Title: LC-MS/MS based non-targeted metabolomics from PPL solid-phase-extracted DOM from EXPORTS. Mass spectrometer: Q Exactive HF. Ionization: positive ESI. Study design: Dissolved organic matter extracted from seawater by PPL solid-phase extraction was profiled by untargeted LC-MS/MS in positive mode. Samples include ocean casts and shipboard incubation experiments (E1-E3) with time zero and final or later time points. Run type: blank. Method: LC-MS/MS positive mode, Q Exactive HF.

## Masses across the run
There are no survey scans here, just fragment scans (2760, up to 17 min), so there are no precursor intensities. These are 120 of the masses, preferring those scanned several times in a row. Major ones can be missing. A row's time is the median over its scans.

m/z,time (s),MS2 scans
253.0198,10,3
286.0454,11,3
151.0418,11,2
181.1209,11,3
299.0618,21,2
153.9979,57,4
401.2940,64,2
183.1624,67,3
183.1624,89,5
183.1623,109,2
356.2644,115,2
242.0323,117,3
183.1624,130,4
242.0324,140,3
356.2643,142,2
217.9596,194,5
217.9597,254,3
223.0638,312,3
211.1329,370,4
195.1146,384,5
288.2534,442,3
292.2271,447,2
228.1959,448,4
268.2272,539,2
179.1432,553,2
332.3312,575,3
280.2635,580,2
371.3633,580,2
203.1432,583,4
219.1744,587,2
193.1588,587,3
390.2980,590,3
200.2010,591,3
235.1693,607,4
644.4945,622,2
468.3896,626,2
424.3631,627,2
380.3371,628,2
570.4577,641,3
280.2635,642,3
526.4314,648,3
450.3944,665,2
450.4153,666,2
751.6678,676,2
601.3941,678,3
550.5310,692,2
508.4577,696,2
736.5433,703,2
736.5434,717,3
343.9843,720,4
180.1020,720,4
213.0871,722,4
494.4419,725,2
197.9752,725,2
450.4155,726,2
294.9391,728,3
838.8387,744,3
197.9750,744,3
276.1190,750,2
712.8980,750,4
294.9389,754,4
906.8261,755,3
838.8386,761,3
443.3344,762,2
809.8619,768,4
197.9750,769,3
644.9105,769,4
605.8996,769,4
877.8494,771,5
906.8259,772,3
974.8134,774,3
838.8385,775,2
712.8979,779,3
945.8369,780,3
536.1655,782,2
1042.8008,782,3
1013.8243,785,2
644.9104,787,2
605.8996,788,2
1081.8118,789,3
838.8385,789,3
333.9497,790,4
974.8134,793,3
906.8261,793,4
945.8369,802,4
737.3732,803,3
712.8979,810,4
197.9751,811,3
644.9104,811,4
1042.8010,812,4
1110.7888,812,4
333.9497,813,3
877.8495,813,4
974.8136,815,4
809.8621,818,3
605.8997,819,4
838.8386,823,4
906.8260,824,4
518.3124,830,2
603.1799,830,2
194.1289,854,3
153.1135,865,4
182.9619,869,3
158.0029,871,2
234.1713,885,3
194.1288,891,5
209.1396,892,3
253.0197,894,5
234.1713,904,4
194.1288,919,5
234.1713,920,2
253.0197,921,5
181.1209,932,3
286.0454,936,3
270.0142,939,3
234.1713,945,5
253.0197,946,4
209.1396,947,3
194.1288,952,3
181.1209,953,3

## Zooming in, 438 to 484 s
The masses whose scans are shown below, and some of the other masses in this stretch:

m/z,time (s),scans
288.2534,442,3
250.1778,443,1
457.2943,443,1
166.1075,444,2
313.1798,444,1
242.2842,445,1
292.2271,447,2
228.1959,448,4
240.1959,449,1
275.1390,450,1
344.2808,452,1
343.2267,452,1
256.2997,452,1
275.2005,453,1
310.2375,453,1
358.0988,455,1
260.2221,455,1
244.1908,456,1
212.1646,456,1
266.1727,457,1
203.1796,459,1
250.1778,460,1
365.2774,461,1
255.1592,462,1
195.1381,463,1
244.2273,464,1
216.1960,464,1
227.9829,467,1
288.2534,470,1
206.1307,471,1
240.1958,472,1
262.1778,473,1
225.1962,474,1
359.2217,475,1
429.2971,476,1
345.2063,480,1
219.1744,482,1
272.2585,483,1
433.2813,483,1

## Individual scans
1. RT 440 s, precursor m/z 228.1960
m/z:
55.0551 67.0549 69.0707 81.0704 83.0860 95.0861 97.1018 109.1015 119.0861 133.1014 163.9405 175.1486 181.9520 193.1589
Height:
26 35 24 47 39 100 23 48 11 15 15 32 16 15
Composition C13H26NO2+; not identified further. Estimated probability 1.00.
Assigned peaks:
55.0551 C4H7+
67.0549 C5H7+
69.0707 C5H9+
81.0704 C6H9+
83.0860 C6H11+
95.0861 C7H11+
97.1018 C7H13+
109.1015 C8H13+
119.0861 C9H11+
133.1014 C10H13+
175.1486 C13H19+ (loss of 2 H2O + NH3)
193.1589 C13H21O+ (loss of H2O + NH3)

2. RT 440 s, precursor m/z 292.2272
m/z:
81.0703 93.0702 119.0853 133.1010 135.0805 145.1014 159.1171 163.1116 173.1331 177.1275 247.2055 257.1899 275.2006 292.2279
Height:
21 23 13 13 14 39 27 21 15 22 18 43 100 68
Composition C18H30NO2+; not identified further. Estimated probability 0.98.
Assigned peaks:
81.0703 C6H9+
93.0702 C7H9+
119.0853 C9H11+
133.1010 C10H13+
135.0805 C9H11O+
145.1014 C11H13+
159.1171 C12H15+
163.1116 C11H15O+
173.1331 C13H17+
177.1275 C12H17O+
247.2055 C17H27O+ (loss of CH3NO)
257.1899 C18H25O+ (loss of H2O + NH3)
275.2006 C18H27O2+ (loss of NH3)
292.2279 C18H30NO2+ (precursor)

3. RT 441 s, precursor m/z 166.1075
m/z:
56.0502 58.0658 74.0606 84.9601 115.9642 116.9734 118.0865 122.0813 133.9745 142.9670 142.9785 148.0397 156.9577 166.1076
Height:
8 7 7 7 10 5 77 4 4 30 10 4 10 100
Composition C6H16NO4+; not identified further. Estimated probability 0.93.
Assigned peaks:
56.0502 C3H6N+
58.0658 C3H8N+
74.0606 C3H8NO+ (loss of C3H8O3)
118.0865 C5H12NO2+ (loss of CH4O2)
122.0813 C4H12NO3+ (loss of C2H4O)
166.1076 C6H16NO4+ (precursor)
Candidates for C6H15NO4 [M+H]+, with the chance of each:
2-hydroxy-N,N-bis(2-hydroxyethyl)ethanamine oxide, [O-][N+](CCO)(CCO)CCO 0.48
something else 0.52

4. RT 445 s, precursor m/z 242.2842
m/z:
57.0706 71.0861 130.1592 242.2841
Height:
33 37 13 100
Composition C16H36N+; not identified further. Estimated probability 1.00. Class: Organonitrogen compounds.
Assigned peaks:
57.0706 C4H9+
71.0861 C5H11+
130.1592 C8H20N+
242.2841 C16H36N+ (precursor)

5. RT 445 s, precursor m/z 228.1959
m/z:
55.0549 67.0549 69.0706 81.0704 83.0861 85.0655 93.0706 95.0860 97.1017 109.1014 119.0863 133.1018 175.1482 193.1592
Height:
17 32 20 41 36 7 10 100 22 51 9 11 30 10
Composition C13H26NO2+; not identified further. Estimated probability 1.00. Class: Fatty Acyls.
Assigned peaks:
55.0549 C4H7+
67.0549 C5H7+
69.0706 C5H9+
81.0704 C6H9+
83.0861 C6H11+
85.0655 C5H9O+
93.0706 C7H9+
95.0860 C7H11+
97.1017 C7H13+
109.1014 C8H13+
119.0863 C9H11+
133.1018 C10H13+
175.1482 C13H19+ (loss of 2 H2O + NH3)
193.1592 C13H21O+ (loss of H2O + NH3)

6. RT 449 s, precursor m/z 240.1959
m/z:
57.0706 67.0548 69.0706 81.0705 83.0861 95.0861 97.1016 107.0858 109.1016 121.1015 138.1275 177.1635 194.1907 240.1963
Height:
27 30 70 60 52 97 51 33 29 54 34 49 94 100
Composition C14H26NO2+; not identified further. Estimated probability 1.00.
Assigned peaks:
57.0706 C4H9+
67.0548 C5H7+
69.0706 C5H9+
81.0705 C6H9+
83.0861 C6H11+
95.0861 C7H11+
97.1016 C7H13+
107.0858 C8H11+
109.1016 C8H13+
121.1015 C9H13+
138.1275 C9H16N+
177.1635 C13H21+ (loss of CH5NO2)
194.1907 C13H24N+ (loss of CH2O2)
240.1963 C14H26NO2+ (precursor)
Candidates, with the chance of each:
14-amino-14-oxotetradecanoic acid, NC(=O)CCCCCCCCCCCCC(=O)O as [M+H-H2O]+ (in silico) 0.11
azacyclopentadecane-2,15-dione, O=C1CCCCCCCCCCCCC(=O)N1 as [M+H]+ 0.09
13-cyanotridecanoic acid, N#CCCCCCCCCCCCCC(=O)O as [M+H]+ 0.05
something else 0.75

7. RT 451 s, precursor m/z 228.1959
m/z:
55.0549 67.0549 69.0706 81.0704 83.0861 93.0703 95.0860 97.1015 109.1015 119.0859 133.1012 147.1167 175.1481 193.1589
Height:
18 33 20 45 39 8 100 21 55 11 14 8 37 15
Composition C13H26NO2+; not identified further. Estimated probability 1.00. Class: Fatty Acyls.
Assigned peaks:
55.0549 C4H7+
67.0549 C5H7+
69.0706 C5H9+
81.0704 C6H9+
83.0861 C6H11+
93.0703 C7H9+
95.0860 C7H11+
97.1015 C7H13+
109.1015 C8H13+
119.0859 C9H11+
133.1012 C10H13+
147.1167 C11H15+
175.1481 C13H19+ (loss of 2 H2O + NH3)
193.1589 C13H21O+ (loss of H2O + NH3)

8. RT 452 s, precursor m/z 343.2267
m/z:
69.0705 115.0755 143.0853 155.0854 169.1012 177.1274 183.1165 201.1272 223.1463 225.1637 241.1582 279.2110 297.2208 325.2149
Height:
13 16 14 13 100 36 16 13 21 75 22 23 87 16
Composition C22H31O3+; not identified further. Estimated probability 1.00.
Assigned peaks:
69.0705 C5H9+
115.0755 C6H11O2+
143.0853 C11H11+
155.0854 C12H11+
169.1012 C13H13+
177.1274 C12H17O+
183.1165 C14H15+
201.1272 C14H17O+
225.1637 C17H21+
279.2110 C21H27+ (loss of CH2O2 + H2O)

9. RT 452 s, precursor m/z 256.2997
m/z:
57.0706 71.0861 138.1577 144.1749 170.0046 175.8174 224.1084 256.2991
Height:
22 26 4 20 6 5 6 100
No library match. No confident formula. Low-mass fragments fit 144.1749 C9H22N+, 71.0861 C5H11+.

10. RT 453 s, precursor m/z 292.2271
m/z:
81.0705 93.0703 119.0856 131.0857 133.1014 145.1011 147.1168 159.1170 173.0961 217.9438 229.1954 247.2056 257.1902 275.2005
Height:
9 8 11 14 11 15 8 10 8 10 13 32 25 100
Composition C18H30NO2+; not identified further. Estimated probability 1.00.
Assigned peaks:
81.0705 C6H9+
93.0703 C7H9+
119.0856 C9H11+
131.0857 C10H11+
133.1014 C10H13+
145.1011 C11H13+
147.1168 C11H15+
159.1170 C12H15+
229.1954 C17H25+ (loss of CH5NO2)
247.2056 C17H27O+ (loss of CH3NO)
257.1902 C18H25O+ (loss of H2O + NH3)
275.2005 C18H27O2+ (loss of NH3)

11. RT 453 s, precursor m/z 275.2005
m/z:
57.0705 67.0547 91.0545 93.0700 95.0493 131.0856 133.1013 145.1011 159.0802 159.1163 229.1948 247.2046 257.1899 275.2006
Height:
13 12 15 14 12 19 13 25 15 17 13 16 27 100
Composition C18H27O2+; not identified further. Estimated probability 1.00.
Assigned peaks:
57.0705 C4H9+
67.0547 C5H7+
91.0545 C7H7+
93.0700 C7H9+
95.0493 C6H7O+
131.0856 C10H11+
133.1013 C10H13+
145.1011 C11H13+
159.0802 C11H11O+
257.1899 C18H25O+ (loss of H2O)
275.2006 C18H27O2+ (precursor)

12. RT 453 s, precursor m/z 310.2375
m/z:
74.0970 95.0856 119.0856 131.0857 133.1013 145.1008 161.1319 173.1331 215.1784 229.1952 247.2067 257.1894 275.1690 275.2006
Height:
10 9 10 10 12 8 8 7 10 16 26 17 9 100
Ion C18H32NO3+, likely [M+NH4]+ of C18H28O3; structure open. Estimated probability 0.90.
Assigned peaks:
95.0856 C7H11+
119.0856 C9H11+
131.0857 C10H11+
133.1013 C10H13+
145.1008 C11H13+
229.1952 C17H25+
247.2067 C17H27O+ (loss of CH5NO2)
275.2006 C18H27O2+ (loss of H2O + NH3)

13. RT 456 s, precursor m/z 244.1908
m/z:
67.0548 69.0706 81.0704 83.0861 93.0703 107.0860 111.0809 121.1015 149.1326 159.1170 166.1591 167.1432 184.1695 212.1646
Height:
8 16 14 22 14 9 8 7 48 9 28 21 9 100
Ion C13H26NO3+, likely [M+H]+ of C13H25NO3; structure open. Estimated probability 0.99. Class: Fatty Acyls.
Assigned peaks:
67.0548 C5H7+
69.0706 C5H9+
81.0704 C6H9+
83.0861 C6H11+
93.0703 C7H9+
107.0860 C8H11+
111.0809 C7H11O+
121.1015 C9H13+
149.1326 C11H17+
159.1170 C12H15+
166.1591 C11H20N+ (loss of C2H6O3)
167.1432 C11H19O+ (loss of C2H7NO2)
184.1695 C11H22NO+ (loss of C2H4O2)
212.1646 C12H22NO2+ (loss of CH4O)

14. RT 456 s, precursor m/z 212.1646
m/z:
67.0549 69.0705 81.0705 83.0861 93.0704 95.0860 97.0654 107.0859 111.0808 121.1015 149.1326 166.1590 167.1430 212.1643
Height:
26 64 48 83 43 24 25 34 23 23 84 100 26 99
Level 3: related to the [M+H-H2O]+ ion of Dodecanedioic acid, O=C(O)CCCCCCCCCCC(=O)O, with +HN -O (-0.9840 Da). That gives C12H22NO2+. Most simply O replaced by NH (such as acid to amide), position undetermined. Treat the relationship as a lead only.
Assigned peaks:
67.0549 C5H7+
69.0705 C5H9+
81.0705 C6H9+
83.0861 C6H11+
93.0704 C7H9+
95.0860 C7H11+
97.0654 C6H9O+
107.0859 C8H11+
111.0808 C7H11O+
121.1015 C9H13+ (loss of C3H9NO2)
149.1326 C11H17+ (loss of CH5NO2)
166.1590 C11H20N+ (loss of CH2O2)
167.1430 C11H19O+ (loss of CH3NO)
212.1643 C12H22NO2+ (precursor)

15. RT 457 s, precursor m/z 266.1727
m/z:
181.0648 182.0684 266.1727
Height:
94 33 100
Appears at about the same time as scan 13, and the two masses fit one molecule, C13H25NO3, as [M+H]+ there and [M+Na]+ here. The ion is then C13H25NNaO3+.

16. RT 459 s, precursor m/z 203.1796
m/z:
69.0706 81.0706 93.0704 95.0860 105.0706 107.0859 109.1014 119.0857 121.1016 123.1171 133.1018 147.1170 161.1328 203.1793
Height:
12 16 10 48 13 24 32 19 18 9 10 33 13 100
Composition C15H23+; not identified further. Estimated probability 1.00.
Assigned peaks:
69.0706 C5H9+
81.0706 C6H9+
93.0704 C7H9+
95.0860 C7H11+
105.0706 C8H9+ (loss of C7H14)
107.0859 C8H11+ (loss of C7H12)
109.1014 C8H13+ (loss of C7H10)
119.0857 C9H11+ (loss of C6H12)
121.1016 C9H13+ (loss of C6H10)
123.1171 C9H15+ (loss of C6H8)
133.1018 C10H13+ (loss of C5H10)
147.1170 C11H15+ (loss of C4H8)
161.1328 C12H17+ (loss of C3H6)
203.1793 C15H23+ (precursor)

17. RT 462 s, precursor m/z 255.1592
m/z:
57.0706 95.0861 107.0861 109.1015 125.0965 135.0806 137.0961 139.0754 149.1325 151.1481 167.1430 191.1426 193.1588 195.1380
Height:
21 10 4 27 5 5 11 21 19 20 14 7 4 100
Ion C14H23O4+, likely [M+H]+ of C14H22O4; structure open. Estimated probability 0.91.
Assigned peaks:
57.0706 C4H9+
95.0861 C7H11+
107.0861 C8H11+
109.1015 C8H13+
125.0965 C8H13O+
135.0806 C9H11O+
137.0961 C9H13O+
139.0754 C8H11O2+
149.1325 C11H17+
151.1481 C11H19+
167.1430 C11H19O+ (loss of C3H4O3)
193.1588 C13H21O+ (loss of CH2O3)
195.1380 C12H19O2+ (loss of C2H4O2)

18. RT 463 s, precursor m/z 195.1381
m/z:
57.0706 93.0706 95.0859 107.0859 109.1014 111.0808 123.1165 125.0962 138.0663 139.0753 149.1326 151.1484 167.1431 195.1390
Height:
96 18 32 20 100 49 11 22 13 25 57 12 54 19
Composition C12H19O2+; not identified further. Estimated probability 1.00.
Assigned peaks:
57.0706 C4H9+
93.0706 C7H9+
95.0859 C7H11+
107.0859 C8H11+ (loss of C4H8O2)
109.1014 C8H13+ (loss of C4H6O2)
111.0808 C7H11O+ (loss of C5H8O)
123.1165 C9H15+ (loss of C3H4O2)
125.0962 C8H13O+ (loss of C4H6O)
139.0753 C8H11O2+ (loss of C4H8)
149.1326 C11H17+ (loss of CH2O2)
151.1484 C11H19+ (loss of CO2)
167.1431 C11H19O+ (loss of CO)
195.1390 C12H19O2+ (precursor)

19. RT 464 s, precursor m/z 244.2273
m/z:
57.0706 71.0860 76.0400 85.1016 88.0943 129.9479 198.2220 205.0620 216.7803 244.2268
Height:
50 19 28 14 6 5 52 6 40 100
[M+H]+ of C14H29NO2; probably 2-(dodecylamino)acetic acid, CCCCCCCCCCCCNCC(=O)O or a near isomer. Estimated probability 0.79. Class: Carboxylic acids and derivatives.
Assigned peaks:
57.0706 C4H9+
71.0860 C5H11+
76.0400 C2H6NO2+
85.1016 C6H13+
198.2220 C13H28N+ (loss of CH2O2)
244.2268 C14H30NO2+ (precursor)

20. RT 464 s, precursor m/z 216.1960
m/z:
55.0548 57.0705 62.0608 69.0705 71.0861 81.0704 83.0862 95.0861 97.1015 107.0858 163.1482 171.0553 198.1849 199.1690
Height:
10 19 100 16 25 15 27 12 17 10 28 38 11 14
[M+H]+ of C12H25NO2; best candidate, uncertain: NAE 10:0, CCCCCCCCCC(=O)NCCO. Estimated probability 0.59. Class: Organonitrogen compounds.
Assigned peaks:
55.0548 C4H7+
57.0705 C4H9+
62.0608 C2H8NO+
69.0705 C5H9+
71.0861 C5H11+
81.0704 C6H9+
83.0862 C6H11+
95.0861 C7H11+
97.1015 C7H13+
107.0858 C8H11+
163.1482 C12H19+ (loss of 2 H2O + NH3)
198.1849 C12H24NO+ (loss of H2O)
199.1690 C12H23O2+ (loss of NH3)
Candidates for C12H25NO2 [M+H]+, with the chance of each:
NAE 10:0, CCCCCCCCCC(=O)NCCO 0.59
1-(2-hydroxyethylamino)dec-1-en-2-ol, CCCCCCCCC(O)=CNCCO 0.03
something else 0.38

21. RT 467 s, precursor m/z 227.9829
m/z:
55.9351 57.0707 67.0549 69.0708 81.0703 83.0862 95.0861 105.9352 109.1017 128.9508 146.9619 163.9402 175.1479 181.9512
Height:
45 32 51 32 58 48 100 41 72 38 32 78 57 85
Probably not a sample metabolite as such: iron adduct ion, FeC6H8N2O4+. Estimated probability 0.84.

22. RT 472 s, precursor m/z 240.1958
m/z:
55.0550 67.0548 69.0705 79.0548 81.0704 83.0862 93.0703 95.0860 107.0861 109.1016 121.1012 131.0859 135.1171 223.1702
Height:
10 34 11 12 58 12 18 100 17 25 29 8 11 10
Composition C14H26NO2+; not identified further. Estimated probability 0.99.
Assigned peaks:
55.0550 C4H7+
67.0548 C5H7+
69.0705 C5H9+
79.0548 C6H7+
81.0704 C6H9+
83.0862 C6H11+
93.0703 C7H9+
95.0860 C7H11+
107.0861 C8H11+
109.1016 C8H13+
121.1012 C9H13+
131.0859 C10H11+
135.1171 C10H15+
223.1702 C14H23O2+ (loss of NH3)

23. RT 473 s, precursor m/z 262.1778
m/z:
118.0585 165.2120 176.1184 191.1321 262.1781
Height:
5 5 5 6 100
Composition C14H25NNaO2+; not identified further. This ion alone may not settle the call.

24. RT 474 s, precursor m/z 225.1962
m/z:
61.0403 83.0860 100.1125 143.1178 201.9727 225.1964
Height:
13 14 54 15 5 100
Best structure, with high confidence: Dicyclohexylurea, O=C(NC1CCCCC1)NC1CCCCC1 (C13H24N2O, [M+H]+). Estimated probability 0.98. Class: Organic carbonic acids and derivatives.
Assigned peaks:
83.0860 C6H11+ from *C1CCCCC1
100.1125 C6H14N+ from *NC1CCCCC1
143.1178 C7H15N2O+ from *NC(=O)NC1CCCCC1
225.1964 C13H25N2O+ (precursor)
Candidates for C13H24N2O [M+H]+, with the chance of each:
Dicyclohexylurea, O=C(NC1CCCCC1)NC1CCCCC1 0.98
something else 0.02

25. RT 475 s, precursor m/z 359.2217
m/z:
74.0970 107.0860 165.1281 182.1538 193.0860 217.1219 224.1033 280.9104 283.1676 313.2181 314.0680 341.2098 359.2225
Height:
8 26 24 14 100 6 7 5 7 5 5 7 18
Composition C22H31O4+; not identified further. Estimated probability 1.00.
Assigned peaks:
107.0860 C8H11+
165.1281 C11H17O+
193.0860 C11H13O3+
313.2181 C21H29O2+ (loss of CH2O2)
359.2225 C22H31O4+ (precursor)

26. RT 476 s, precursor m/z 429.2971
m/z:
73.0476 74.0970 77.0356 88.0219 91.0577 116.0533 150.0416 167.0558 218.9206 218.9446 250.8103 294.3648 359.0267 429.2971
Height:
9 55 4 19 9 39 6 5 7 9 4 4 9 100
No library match. No confident formula. Low-mass fragments fit 74.0970 C4H12N+.

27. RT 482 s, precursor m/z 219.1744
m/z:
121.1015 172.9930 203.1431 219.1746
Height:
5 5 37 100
Composition C15H23O+; not identified further. Estimated probability 0.99.
Assigned peaks:
121.1015 C9H13+ (loss of C6H10O)
203.1431 C14H19O+ (loss of CH4)
219.1746 C15H23O+ (precursor)
Candidates for C15H22O [M+H]+, with the chance of each:
CC=CC1CC=C2C(CCC(C)C2C=O)C1 0.37
2,2,3,4,5,6,7-heptamethyl-4H-1-benzofuran, CC1=C2OC(C)(C)C(C)=C2C(C)C(C)=C1C 0.09
2-[1-methyl-2,4-bis(prop-1-en-2-yl)cyclohexyl]ethenone, C=C(C)C1CCC(C)(C=C=O)C(C(=C)C)C1 0.07
something else 0.47

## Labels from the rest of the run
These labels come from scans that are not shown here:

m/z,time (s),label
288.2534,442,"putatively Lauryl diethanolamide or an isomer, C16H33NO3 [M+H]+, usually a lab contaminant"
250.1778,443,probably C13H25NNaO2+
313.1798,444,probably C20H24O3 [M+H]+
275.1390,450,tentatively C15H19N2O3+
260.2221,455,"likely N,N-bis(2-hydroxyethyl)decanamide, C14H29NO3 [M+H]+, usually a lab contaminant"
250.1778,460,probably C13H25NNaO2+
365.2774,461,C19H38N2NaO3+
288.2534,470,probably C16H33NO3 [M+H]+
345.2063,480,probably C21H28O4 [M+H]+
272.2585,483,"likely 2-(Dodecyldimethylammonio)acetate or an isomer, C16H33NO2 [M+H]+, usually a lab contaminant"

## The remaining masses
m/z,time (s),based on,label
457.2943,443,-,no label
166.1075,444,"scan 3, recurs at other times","C6H16NO4+ (perhaps background, or a peak's tail)"
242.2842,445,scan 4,C16H36N+
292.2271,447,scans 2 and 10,C18H30NO2+
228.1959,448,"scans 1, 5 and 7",C13H26NO2+
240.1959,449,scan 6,C14H26NO2+
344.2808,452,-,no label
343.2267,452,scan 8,C22H31O3+
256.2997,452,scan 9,no label
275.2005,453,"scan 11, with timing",probably [M+H-H2O]+ of the molecule that gives 310.2375 (C18H28O3)
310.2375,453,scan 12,probably C18H28O3 [M+NH4]+
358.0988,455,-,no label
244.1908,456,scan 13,probably C13H25NO3 [M+H]+
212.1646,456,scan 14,C12H22NO2+
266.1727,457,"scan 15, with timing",probably [M+Na]+ of the molecule that gives 244.1908 (C13H25NO3)
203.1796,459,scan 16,C15H23+
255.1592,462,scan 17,probably C14H22O4 [M+H]+
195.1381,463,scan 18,C12H19O2+
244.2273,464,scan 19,"likely 2-(dodecylamino)acetic acid or an isomer, C14H29NO2 [M+H]+, usually a lab contaminant"
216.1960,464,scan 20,"tentatively NAE 10:0, C12H25NO2 [M+H]+"
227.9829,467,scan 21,probably an iron adduct ion
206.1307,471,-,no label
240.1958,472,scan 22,C14H26NO2+
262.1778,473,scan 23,probably C14H25NNaO2+
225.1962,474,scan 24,"Dicyclohexylurea, C13H24N2O [M+H]+, usually a lab contaminant"
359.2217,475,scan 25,C22H31O4+
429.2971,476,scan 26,no label
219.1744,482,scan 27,C15H23O+
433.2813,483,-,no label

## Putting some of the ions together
- At 453 s, 2 masses probably come from one molecule, C18H28O3: 310.2375 [M+NH4]+ and 275.2005 [M+H-H2O]+.
- At 456 s, 2 masses probably come from one molecule, C13H25NO3: 244.1908 [M+H]+ and 266.1727 [M+Na]+.